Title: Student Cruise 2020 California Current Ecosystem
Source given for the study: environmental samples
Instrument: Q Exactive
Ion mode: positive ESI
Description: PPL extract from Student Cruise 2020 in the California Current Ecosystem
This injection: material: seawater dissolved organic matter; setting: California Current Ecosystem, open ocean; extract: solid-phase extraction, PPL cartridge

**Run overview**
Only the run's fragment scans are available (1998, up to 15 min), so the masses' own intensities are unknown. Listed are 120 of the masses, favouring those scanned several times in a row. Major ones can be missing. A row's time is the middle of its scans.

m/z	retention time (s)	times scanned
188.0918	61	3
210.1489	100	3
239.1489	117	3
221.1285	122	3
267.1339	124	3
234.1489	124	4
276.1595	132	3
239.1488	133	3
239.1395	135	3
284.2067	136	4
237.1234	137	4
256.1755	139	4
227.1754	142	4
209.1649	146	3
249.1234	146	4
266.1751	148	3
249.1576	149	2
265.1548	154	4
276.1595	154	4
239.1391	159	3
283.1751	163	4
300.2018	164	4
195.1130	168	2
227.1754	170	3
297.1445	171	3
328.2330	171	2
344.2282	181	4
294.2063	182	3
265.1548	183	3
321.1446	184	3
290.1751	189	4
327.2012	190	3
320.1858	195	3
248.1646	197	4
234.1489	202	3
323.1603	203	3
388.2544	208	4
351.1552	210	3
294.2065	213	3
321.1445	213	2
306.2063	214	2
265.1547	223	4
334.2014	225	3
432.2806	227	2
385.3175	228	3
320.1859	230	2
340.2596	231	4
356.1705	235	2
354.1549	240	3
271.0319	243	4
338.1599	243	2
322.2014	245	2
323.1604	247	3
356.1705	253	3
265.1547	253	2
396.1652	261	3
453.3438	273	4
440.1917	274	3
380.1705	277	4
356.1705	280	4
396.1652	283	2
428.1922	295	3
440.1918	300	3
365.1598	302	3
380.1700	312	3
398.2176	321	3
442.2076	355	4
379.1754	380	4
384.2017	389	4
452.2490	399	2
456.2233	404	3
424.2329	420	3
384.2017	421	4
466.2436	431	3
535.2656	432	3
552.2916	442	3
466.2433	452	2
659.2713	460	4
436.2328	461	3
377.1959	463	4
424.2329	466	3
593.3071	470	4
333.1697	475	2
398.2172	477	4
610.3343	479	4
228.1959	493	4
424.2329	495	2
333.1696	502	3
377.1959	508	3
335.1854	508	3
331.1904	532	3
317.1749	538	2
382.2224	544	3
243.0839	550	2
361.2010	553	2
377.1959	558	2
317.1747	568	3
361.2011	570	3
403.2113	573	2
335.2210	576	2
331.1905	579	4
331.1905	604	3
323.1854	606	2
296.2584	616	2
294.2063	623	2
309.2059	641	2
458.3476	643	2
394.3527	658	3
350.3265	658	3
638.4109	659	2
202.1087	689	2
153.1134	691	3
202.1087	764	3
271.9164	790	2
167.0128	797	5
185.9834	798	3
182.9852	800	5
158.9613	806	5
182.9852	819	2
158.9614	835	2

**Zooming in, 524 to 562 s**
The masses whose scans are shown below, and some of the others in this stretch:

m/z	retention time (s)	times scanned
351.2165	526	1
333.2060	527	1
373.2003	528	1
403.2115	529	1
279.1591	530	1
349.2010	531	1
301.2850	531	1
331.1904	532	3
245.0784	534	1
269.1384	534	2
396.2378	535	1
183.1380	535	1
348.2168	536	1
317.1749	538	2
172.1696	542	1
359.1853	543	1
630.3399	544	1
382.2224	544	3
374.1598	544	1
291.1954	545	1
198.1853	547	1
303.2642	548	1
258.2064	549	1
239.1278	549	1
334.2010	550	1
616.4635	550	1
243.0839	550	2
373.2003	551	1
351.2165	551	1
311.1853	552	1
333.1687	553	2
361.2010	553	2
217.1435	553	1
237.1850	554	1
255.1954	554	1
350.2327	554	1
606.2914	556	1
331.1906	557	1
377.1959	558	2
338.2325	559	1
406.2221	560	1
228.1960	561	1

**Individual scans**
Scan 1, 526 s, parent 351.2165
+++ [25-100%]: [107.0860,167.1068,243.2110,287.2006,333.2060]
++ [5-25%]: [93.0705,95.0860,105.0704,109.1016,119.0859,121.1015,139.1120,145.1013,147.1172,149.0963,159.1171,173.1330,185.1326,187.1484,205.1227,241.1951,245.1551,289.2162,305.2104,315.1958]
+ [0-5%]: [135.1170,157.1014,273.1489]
Composition C20H31O5+; not identified further. Estimated probability 1.00.
Fragment ions: 93.0705: C7H9+; 95.0860: C7H11+; 105.0704: C8H9+; 107.0860: C8H11+; 109.1016: C8H13+; 119.0859: C9H11+; 121.1015: C9H13+; 135.1170: C10H15+; 139.1120: C9H15O+; 145.1013: C11H13+; 147.1172: C11H15+; 149.0963: C10H13O+; 157.1014: C12H13+; 159.1171: C12H15+; 167.1068: C10H15O2+; 173.1330: C13H17+; 185.1326: C14H17+; 187.1484: C14H19+; 205.1227: C13H17O2+; 241.1951: C18H25+; 243.2110: C18H27+; 245.1551: C16H21O2+; 273.1489: C17H21O3+; 287.2006: C19H27O2+ (CH2O2 + H2O lost); 289.2162: C19H29O2+ (CH2O3 lost); 315.1958: C20H27O3+ (2 H2O lost); 333.2060: C20H29O4+ (H2O lost)

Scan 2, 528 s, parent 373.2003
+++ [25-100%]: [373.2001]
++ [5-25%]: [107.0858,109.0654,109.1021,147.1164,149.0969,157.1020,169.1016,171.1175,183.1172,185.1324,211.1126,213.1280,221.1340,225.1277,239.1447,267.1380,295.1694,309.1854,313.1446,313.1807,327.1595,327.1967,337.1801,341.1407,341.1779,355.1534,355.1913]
Composition C22H29O5+; not identified further. Estimated probability 0.98.
Fragment ions: 107.0858: C8H11+; 109.0654: C7H9O+; 109.1021: C8H13+; 147.1164: C11H15+; 149.0969: C10H13O+; 157.1020: C12H13+; 169.1016: C13H13+; 171.1175: C13H15+; 183.1172: C14H15+; 185.1324: C14H17+; 211.1126: C15H15O+; 213.1280: C15H17O+; 221.1340: C17H17+; 225.1277: C16H17O+; 239.1447: C17H19O+; 267.1380: C18H19O2+; 295.1694: C20H23O2+ (C2H6O3 lost); 309.1854: C21H25O2+ (CH2O2 + H2O lost); 313.1446: C19H21O4+ (C3H8O lost); 313.1807: C20H25O3+ (C2H4O2 lost); 327.1595: C20H23O4+ (C2H6O lost); 327.1967: C21H27O3+ (CH2O2 lost); 337.1801: C22H25O3+ (2 H2O lost); 355.1913: C22H27O4+ (H2O lost); 373.2001: precursor

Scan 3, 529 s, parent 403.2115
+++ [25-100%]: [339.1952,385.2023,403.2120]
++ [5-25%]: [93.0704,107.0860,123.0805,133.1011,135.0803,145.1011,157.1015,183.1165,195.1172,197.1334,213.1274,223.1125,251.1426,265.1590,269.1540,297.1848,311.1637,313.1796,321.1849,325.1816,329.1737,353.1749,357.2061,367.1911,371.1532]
Composition C23H31O6+; not identified further. Estimated probability 0.99.
Fragment ions: 93.0704: C7H9+; 107.0860: C8H11+; 123.0805: C8H11O+; 133.1011: C10H13+; 135.0803: C9H11O+; 145.1011: C11H13+; 157.1015: C12H13+; 183.1165: C14H15+; 195.1172: C15H15+; 197.1334: C15H17+; 213.1274: C15H17O+; 223.1125: C16H15O+; 265.1590: C19H21O+; 269.1540: C18H21O2+; 297.1848: C20H25O2+; 321.1849: C22H25O2+; 325.1816: C21H25O3+ (C2H6O3 lost); 353.1749: C22H25O4+; 357.2061: C22H29O4+ (CH2O2 lost); 367.1911: C23H27O4+ (2 H2O lost); 385.2023: C23H29O5+ (H2O lost); 403.2120: precursor

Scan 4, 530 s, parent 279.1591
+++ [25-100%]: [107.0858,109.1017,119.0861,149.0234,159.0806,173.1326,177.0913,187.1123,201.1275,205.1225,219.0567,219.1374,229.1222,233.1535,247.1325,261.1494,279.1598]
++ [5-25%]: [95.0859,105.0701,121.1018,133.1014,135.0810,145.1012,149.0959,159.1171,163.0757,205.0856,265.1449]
Composition C16H23O4+; not identified further. Estimated probability 1.00.
Fragment ions: 95.0859: C7H11+; 105.0701: C8H9+; 107.0858: C8H11+; 109.1017: C8H13+; 119.0861: C9H11+; 121.1018: C9H13+; 133.1014: C10H13+; 135.0810: C9H11O+; 145.1012: C11H13+; 149.0234: C8H5O3+; 149.0959: C10H13O+; 159.0806: C11H11O+; 159.1171: C12H15+; 163.0757: C10H11O2+; 173.1326: C13H17+; 177.0913: C11H13O2+; 187.1123: C13H15O+ (C3H8O3 lost); 201.1275: C14H17O+ (C2H6O3 lost); 205.0856: C12H13O3+ (C4H10O lost); 205.1225: C13H17O2+ (C3H6O2 lost); 229.1222: C15H17O2+; 233.1535: C15H21O2+ (CH2O2 lost); 261.1494: C16H21O3+ (H2O lost); 265.1449: C15H21O4+ (CH2 lost); 279.1598: precursor
Chance of each structure for C16H22O4 [M+H]+: COC12CC(C)=CCCC(C)C(=O)CC1=C(C)C(=O)O2: 0.06; Alpiniaterpene A, C=C1CCC(C(C)C(=O)O)C2C=C(C(=O)OC)CCC12: 0.03; C=CC1(C)CCC2C(C)C(=O)OC2C1C(=C)C(=O)OC: 0.03; none of these: 0.88

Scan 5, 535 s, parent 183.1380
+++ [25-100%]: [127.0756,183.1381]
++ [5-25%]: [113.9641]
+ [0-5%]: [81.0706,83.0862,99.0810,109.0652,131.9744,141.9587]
C11H19O2+; most likely C11H18O2 as [M+H]+. No structure assigned. Estimated probability 0.93.
Fragment ions: 83.0862: C6H11+; 109.0652: C7H9O+ (C4H10O lost); 127.0756: C7H11O2+ (C4H8 lost); 183.1381: precursor

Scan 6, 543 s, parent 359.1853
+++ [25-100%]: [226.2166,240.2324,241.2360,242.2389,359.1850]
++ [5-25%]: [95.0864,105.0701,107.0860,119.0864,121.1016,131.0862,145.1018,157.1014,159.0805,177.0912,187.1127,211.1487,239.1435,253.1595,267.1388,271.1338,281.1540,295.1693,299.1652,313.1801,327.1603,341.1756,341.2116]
Tentative composition C21H27O5+. Some main peaks are unassigned, so the spectrum may be mixed.

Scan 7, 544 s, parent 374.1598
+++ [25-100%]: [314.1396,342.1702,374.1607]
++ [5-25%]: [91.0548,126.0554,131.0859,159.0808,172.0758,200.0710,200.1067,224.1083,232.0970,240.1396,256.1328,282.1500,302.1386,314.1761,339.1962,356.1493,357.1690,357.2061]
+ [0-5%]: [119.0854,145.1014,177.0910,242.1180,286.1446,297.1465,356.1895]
C20H24NO6+; most likely C20H23NO6 as [M+H]+. No structure assigned. Estimated probability 0.71.
Fragment ions: 91.0548: C7H7+; 119.0854: C9H11+; 126.0554: C6H8NO2+; 131.0859: C10H11+; 145.1014: C11H13+; 159.0808: C11H11O+; 172.0758: C11H10NO+; 177.0910: C11H13O2+; 200.0710: C12H10NO2+; 200.1067: C13H14NO+; 224.1083: C15H14NO+; 232.0970: C13H14NO3+; 240.1396: C16H18NO+; 242.1180: C15H16NO2+; 282.1500: C18H20NO2+ (C2H4O4 lost); 286.1446: C17H20NO3+ (C3H4O3 lost); 302.1386: C17H20NO4+ (C3H4O2 lost); 314.1396: C18H20NO4+ (C2H4O2 lost); 356.1493: C20H22NO5+ (H2O lost); 374.1607: precursor

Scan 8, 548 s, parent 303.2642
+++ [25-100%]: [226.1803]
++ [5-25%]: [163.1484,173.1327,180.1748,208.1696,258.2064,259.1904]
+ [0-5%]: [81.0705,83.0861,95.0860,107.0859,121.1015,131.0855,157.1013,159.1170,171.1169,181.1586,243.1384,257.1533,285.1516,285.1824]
Tentative composition C16H35N2O3+. Estimated probability 0.60.
Fragment ions: 107.0859: C8H11+; 163.1484: C12H19+; 208.1696: C13H22NO+; 226.1803: C13H24NO2+; 258.2064: C14H28NO3+ (C2H7N lost)

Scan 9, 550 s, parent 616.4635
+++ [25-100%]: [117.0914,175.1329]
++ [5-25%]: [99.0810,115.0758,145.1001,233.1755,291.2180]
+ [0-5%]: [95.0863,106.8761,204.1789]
PPG (10), CC(O)COC(C)COC(C)COC(C)COC(C)COC(C)COC(C)COC(C)COC(C)COC(C)CO or a close isomer (C30H62O11, [M+NH4]+). Estimated probability 0.93. Likely class: Organooxygen compounds.
Fragment ions: 95.0863: C7H11+; 99.0810: C6H11O+; 115.0758: C6H11O2+; 117.0914: C6H13O2+; 175.1329: C9H19O3+; 233.1755: C12H25O4+; 291.2180: C15H31O5+
Chance of each structure for C30H62O11 [M+NH4]+: PPG (10), CC(O)COC(C)COC(C)COC(C)COC(C)COC(C)COC(C)COC(C)COC(C)COC(C)CO: 0.47; CC(O)COC(C)COC(C)COC(C)COC(C)COCC(C)OCC(C)OCC(C)OCC(C)OCC(C)O: 0.10; none of these: 0.43

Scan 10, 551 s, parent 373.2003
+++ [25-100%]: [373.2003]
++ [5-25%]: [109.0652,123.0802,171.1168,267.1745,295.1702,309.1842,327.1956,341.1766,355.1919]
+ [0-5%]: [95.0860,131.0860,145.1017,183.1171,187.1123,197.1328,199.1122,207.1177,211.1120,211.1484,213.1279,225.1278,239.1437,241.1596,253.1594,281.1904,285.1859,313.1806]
C22H29O5+; most likely C22H28O5 as [M+H]+. No structure assigned. Estimated probability 0.84.
Fragment ions: 95.0860: C7H11+; 109.0652: C7H9O+; 123.0802: C8H11O+; 131.0860: C10H11+; 145.1017: C11H13+; 171.1168: C13H15+; 183.1171: C14H15+; 187.1123: C13H15O+; 197.1328: C15H17+; 199.1122: C14H15O+; 207.1177: C16H15+; 211.1120: C15H15O+; 211.1484: C16H19+; 213.1279: C15H17O+; 225.1278: C16H17O+; 239.1437: C17H19O+; 241.1596: C17H21O+; 253.1594: C18H21O+; 267.1745: C19H23O+; 281.1904: C20H25O+ (C2H4O4 lost); 285.1859: C19H25O2+ (C3H4O3 lost); 295.1702: C20H23O2+ (C2H6O3 lost); 313.1806: C20H25O3+ (C2H4O2 lost); 327.1956: C21H27O3+ (CH2O2 lost); 341.1766: C21H25O4+ (CH4O lost); 355.1919: C22H27O4+ (H2O lost); 373.2003: precursor

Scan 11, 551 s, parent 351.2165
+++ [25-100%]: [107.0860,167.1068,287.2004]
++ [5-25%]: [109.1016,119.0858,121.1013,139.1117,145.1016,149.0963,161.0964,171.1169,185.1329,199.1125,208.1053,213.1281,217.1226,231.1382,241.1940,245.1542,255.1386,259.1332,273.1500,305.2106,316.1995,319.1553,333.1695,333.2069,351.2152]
C20H31O5+; most likely C20H30O5 as [M+H]+. No structure assigned. Estimated probability 0.92.
Fragment ions: 107.0860: C8H11+; 109.1016: C8H13+; 119.0858: C9H11+; 121.1013: C9H13+; 139.1117: C9H15O+; 145.1016: C11H13+; 149.0963: C10H13O+; 161.0964: C11H13O+; 167.1068: C10H15O2+; 171.1169: C13H15+; 185.1329: C14H17+; 217.1226: C14H17O2+; 231.1382: C15H19O2+; 245.1542: C16H21O2+; 255.1386: C17H19O2+; 273.1500: C17H21O3+; 287.2004: C19H27O2+ (CH2O2 + H2O lost); 333.2069: C20H29O4+ (H2O lost); 351.2152: precursor

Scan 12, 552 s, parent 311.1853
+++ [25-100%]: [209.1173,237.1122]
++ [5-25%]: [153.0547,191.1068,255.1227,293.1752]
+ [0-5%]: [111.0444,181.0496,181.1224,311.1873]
C17H27O5+; most likely C17H26O5 as [M+H]+. No structure assigned. Estimated probability 0.83.
Fragment ions: 111.0444: C6H7O2+; 153.0547: C8H9O3+; 181.0496: C9H9O4+; 191.1068: C12H15O2+; 209.1173: C12H17O3+; 237.1122: C13H17O4+ (C4H10O lost); 255.1227: C13H19O5+ (C4H8 lost); 293.1752: C17H25O4+ (H2O lost); 311.1873: precursor

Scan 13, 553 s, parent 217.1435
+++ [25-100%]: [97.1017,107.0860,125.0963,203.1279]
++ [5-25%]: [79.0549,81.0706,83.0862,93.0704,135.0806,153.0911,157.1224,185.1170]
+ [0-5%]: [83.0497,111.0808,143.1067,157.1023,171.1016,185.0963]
Likely Dimethyl azelate, COC(=O)CCCCCCCC(=O)OC (C11H20O4, [M+H]+). Estimated probability 0.71. Likely class: Fatty Acyls.
Fragment ions: 79.0549: C6H7+; 81.0706: C6H9+; 83.0862: C6H11+; 93.0704: C7H9+; 97.1017: C7H13+; 107.0860: C8H11+; 125.0963: C8H13O+ (C3H8O3 lost); 135.0806: C9H11O+; 153.0911: C9H13O2+; 157.1224: C9H17O2+ (*CCCCCCCC(=O)OC); 171.1016: C9H15O3+ (C2H6O lost); 185.1170: C10H17O3+ (CH4O lost); 203.1279: C10H19O4+ (CH2 lost)
Chance of each structure for C11H20O4 [M+H]+: Dimethyl azelate, COC(=O)CCCCCCCC(=O)OC: 0.71; 10-Methoxy-10-oxodecanoic acid, COC(=O)CCCCCCCCC(=O)O: 0.04; none of these: 0.25

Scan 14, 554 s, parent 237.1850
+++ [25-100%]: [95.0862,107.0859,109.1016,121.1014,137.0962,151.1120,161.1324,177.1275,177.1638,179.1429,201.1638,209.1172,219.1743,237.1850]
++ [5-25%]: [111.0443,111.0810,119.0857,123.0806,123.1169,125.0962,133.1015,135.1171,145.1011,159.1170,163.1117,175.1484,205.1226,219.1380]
Composition C15H25O2+; not identified further. Estimated probability 1.00. Likely class: Prenol lipids.
Fragment ions: 95.0862: C7H11+; 107.0859: C8H11+; 109.1016: C8H13+; 111.0443: C6H7O2+; 111.0810: C7H11O+; 119.0857: C9H11+; 121.1014: C9H13+; 123.0806: C8H11O+; 123.1169: C9H15+; 125.0962: C8H13O+; 133.1015: C10H13+; 135.1171: C10H15+; 137.0962: C9H13O+; 151.1120: C10H15O+ (C5H10O lost); 159.1170: C12H15+; 161.1324: C12H17+ (C3H8O2 lost); 163.1117: C11H15O+ (C4H10O lost); 175.1484: C13H19+ (C2H6O2 lost); 177.1275: C12H17O+ (C3H8O lost); 177.1638: C13H21+ (C2H4O2 lost); 179.1429: C12H19O+ (C3H6O lost); 201.1638: C15H21+ (2 H2O lost); 219.1743: C15H23O+ (H2O lost); 237.1850: precursor

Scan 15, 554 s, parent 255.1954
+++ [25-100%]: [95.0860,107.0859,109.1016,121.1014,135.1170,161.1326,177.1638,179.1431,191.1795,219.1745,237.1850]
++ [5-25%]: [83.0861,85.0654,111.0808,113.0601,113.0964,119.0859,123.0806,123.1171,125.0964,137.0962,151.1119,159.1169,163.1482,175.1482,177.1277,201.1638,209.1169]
Composition C15H27O3+; not identified further. Estimated probability 1.00.
Fragment ions: 83.0861: C6H11+; 85.0654: C5H9O+; 95.0860: C7H11+; 107.0859: C8H11+; 109.1016: C8H13+; 111.0808: C7H11O+; 113.0601: C6H9O2+; 113.0964: C7H13O+; 119.0859: C9H11+; 121.1014: C9H13+; 123.0806: C8H11O+; 123.1171: C9H15+; 125.0964: C8H13O+; 135.1170: C10H15+; 137.0962: C9H13O+; 151.1119: C10H15O+; 159.1169: C12H15+; 161.1326: C12H17+; 163.1482: C12H19+ (C3H8O3 lost); 175.1482: C13H19+; 177.1277: C12H17O+; 177.1638: C13H21+ (C2H6O3 lost); 179.1431: C12H19O+ (C3H8O2 lost); 191.1795: C14H23+ (CH2O2 + H2O lost); 201.1638: C15H21+ (3 H2O lost); 219.1745: C15H23O+ (2 H2O lost); 237.1850: C15H25O2+ (H2O lost)

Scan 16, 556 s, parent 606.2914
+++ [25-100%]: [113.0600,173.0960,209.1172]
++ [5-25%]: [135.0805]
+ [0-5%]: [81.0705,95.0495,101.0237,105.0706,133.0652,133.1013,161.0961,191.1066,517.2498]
C31H44NO11+; most likely C31H40O11 as [M+NH4]+. No structure assigned. Estimated probability 0.77. Likely class: Benzene and substituted derivatives.
Fragment ions: 113.0600: C6H9O2+; 135.0805: C9H11O+; 173.0960: C12H13O+; 191.1066: C12H15O2+; 209.1172: C12H17O3+

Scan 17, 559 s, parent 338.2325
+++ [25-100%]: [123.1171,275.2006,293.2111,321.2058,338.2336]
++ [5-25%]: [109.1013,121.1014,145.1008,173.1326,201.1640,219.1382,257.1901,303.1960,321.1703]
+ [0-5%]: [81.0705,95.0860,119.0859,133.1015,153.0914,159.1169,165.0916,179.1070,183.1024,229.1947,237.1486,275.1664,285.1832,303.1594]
C19H32NO4+; most likely C19H28O4 as [M+NH4]+. No structure assigned. Estimated probability 0.98.
Fragment ions: 81.0705: C6H9+; 95.0860: C7H11+; 109.1013: C8H13+; 119.0859: C9H11+; 121.1014: C9H13+; 123.1171: C9H15+; 133.1015: C10H13+; 145.1008: C11H13+; 159.1169: C12H15+; 173.1326: C13H17+; 201.1640: C15H21+; 219.1382: C14H19O2+; 237.1486: C14H21O3+; 257.1901: C18H25O+; 275.2006: C18H27O2+ (CH5NO2 lost); 293.2111: C18H29O3+ (CH3NO lost); 303.1960: C19H27O3+ (H2O + NH3 lost); 338.2336: precursor

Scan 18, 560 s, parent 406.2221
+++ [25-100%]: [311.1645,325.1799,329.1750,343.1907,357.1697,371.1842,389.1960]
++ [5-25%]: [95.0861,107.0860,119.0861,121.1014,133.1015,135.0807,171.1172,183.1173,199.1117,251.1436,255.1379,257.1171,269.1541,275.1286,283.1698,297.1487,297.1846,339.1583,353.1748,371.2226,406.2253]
C22H32NO6+; most likely C22H28O6 as [M+NH4]+. No structure assigned. Estimated probability 0.95.
Fragment ions: 95.0861: C7H11+; 107.0860: C8H11+; 119.0861: C9H11+; 121.1014: C9H13+; 133.1015: C10H13+; 135.0807: C9H11O+; 171.1172: C13H15+; 183.1173: C14H15+; 199.1117: C14H15O+; 255.1379: C17H19O2+; 257.1171: C16H17O3+; 269.1541: C18H21O2+; 275.1286: C16H19O4+; 283.1698: C19H23O2+; 297.1487: C19H21O3+; 311.1645: C20H23O3+; 325.1799: C21H25O3+; 329.1750: C20H25O4+ (C2H7NO2 lost); 343.1907: C21H27O4+ (CH5NO2 lost); 353.1748: C22H25O4+ (2 H2O + NH3 lost); 357.1697: C21H25O5+; 389.1960: C22H29O6+ (NH3 lost); 406.2253: precursor

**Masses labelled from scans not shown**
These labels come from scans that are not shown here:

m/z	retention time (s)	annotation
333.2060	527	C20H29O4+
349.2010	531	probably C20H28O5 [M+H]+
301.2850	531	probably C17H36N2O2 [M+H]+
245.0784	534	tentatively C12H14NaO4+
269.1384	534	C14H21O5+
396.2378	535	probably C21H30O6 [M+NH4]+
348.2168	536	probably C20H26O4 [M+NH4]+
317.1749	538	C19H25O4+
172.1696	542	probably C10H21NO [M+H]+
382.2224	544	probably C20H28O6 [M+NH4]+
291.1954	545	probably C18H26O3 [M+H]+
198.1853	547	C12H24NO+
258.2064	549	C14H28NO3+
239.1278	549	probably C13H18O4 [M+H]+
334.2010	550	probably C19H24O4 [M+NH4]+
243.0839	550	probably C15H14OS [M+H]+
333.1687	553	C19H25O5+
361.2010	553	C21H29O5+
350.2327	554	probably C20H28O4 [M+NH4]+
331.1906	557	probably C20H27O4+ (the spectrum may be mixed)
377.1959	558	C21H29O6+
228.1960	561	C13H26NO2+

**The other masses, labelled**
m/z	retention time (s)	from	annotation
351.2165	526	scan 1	C20H31O5+
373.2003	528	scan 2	C22H29O5+
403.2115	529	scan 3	C23H31O6+
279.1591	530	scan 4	C16H23O4+
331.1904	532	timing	probably [M+H]+ of the molecule that gives 348.2168 (C20H26O4)
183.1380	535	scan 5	probably C11H18O2 [M+H]+
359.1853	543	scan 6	tentatively C21H27O5+ (the spectrum may be mixed)
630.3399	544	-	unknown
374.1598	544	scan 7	probably C20H23NO6 [M+H]+
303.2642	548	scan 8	tentatively C16H35N2O3+
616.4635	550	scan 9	PPG (10) or an isomer, C30H62O11 [M+NH4]+, usually a lab contaminant
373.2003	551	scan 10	probably C22H28O5 [M+H]+
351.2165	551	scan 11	probably C20H30O5 [M+H]+
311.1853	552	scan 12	probably C17H26O5 [M+H]+
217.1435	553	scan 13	likely Dimethyl azelate, C11H20O4 [M+H]+
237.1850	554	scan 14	C15H25O2+
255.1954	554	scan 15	C15H27O3+
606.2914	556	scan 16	probably C31H40O11 [M+NH4]+
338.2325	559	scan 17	probably C19H28O4 [M+NH4]+
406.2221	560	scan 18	probably C22H28O6 [M+NH4]+

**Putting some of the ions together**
- At 536 s, 2 masses probably come from one molecule, C20H26O4: 348.2168 [M+NH4]+ and 331.1904 [M+H]+.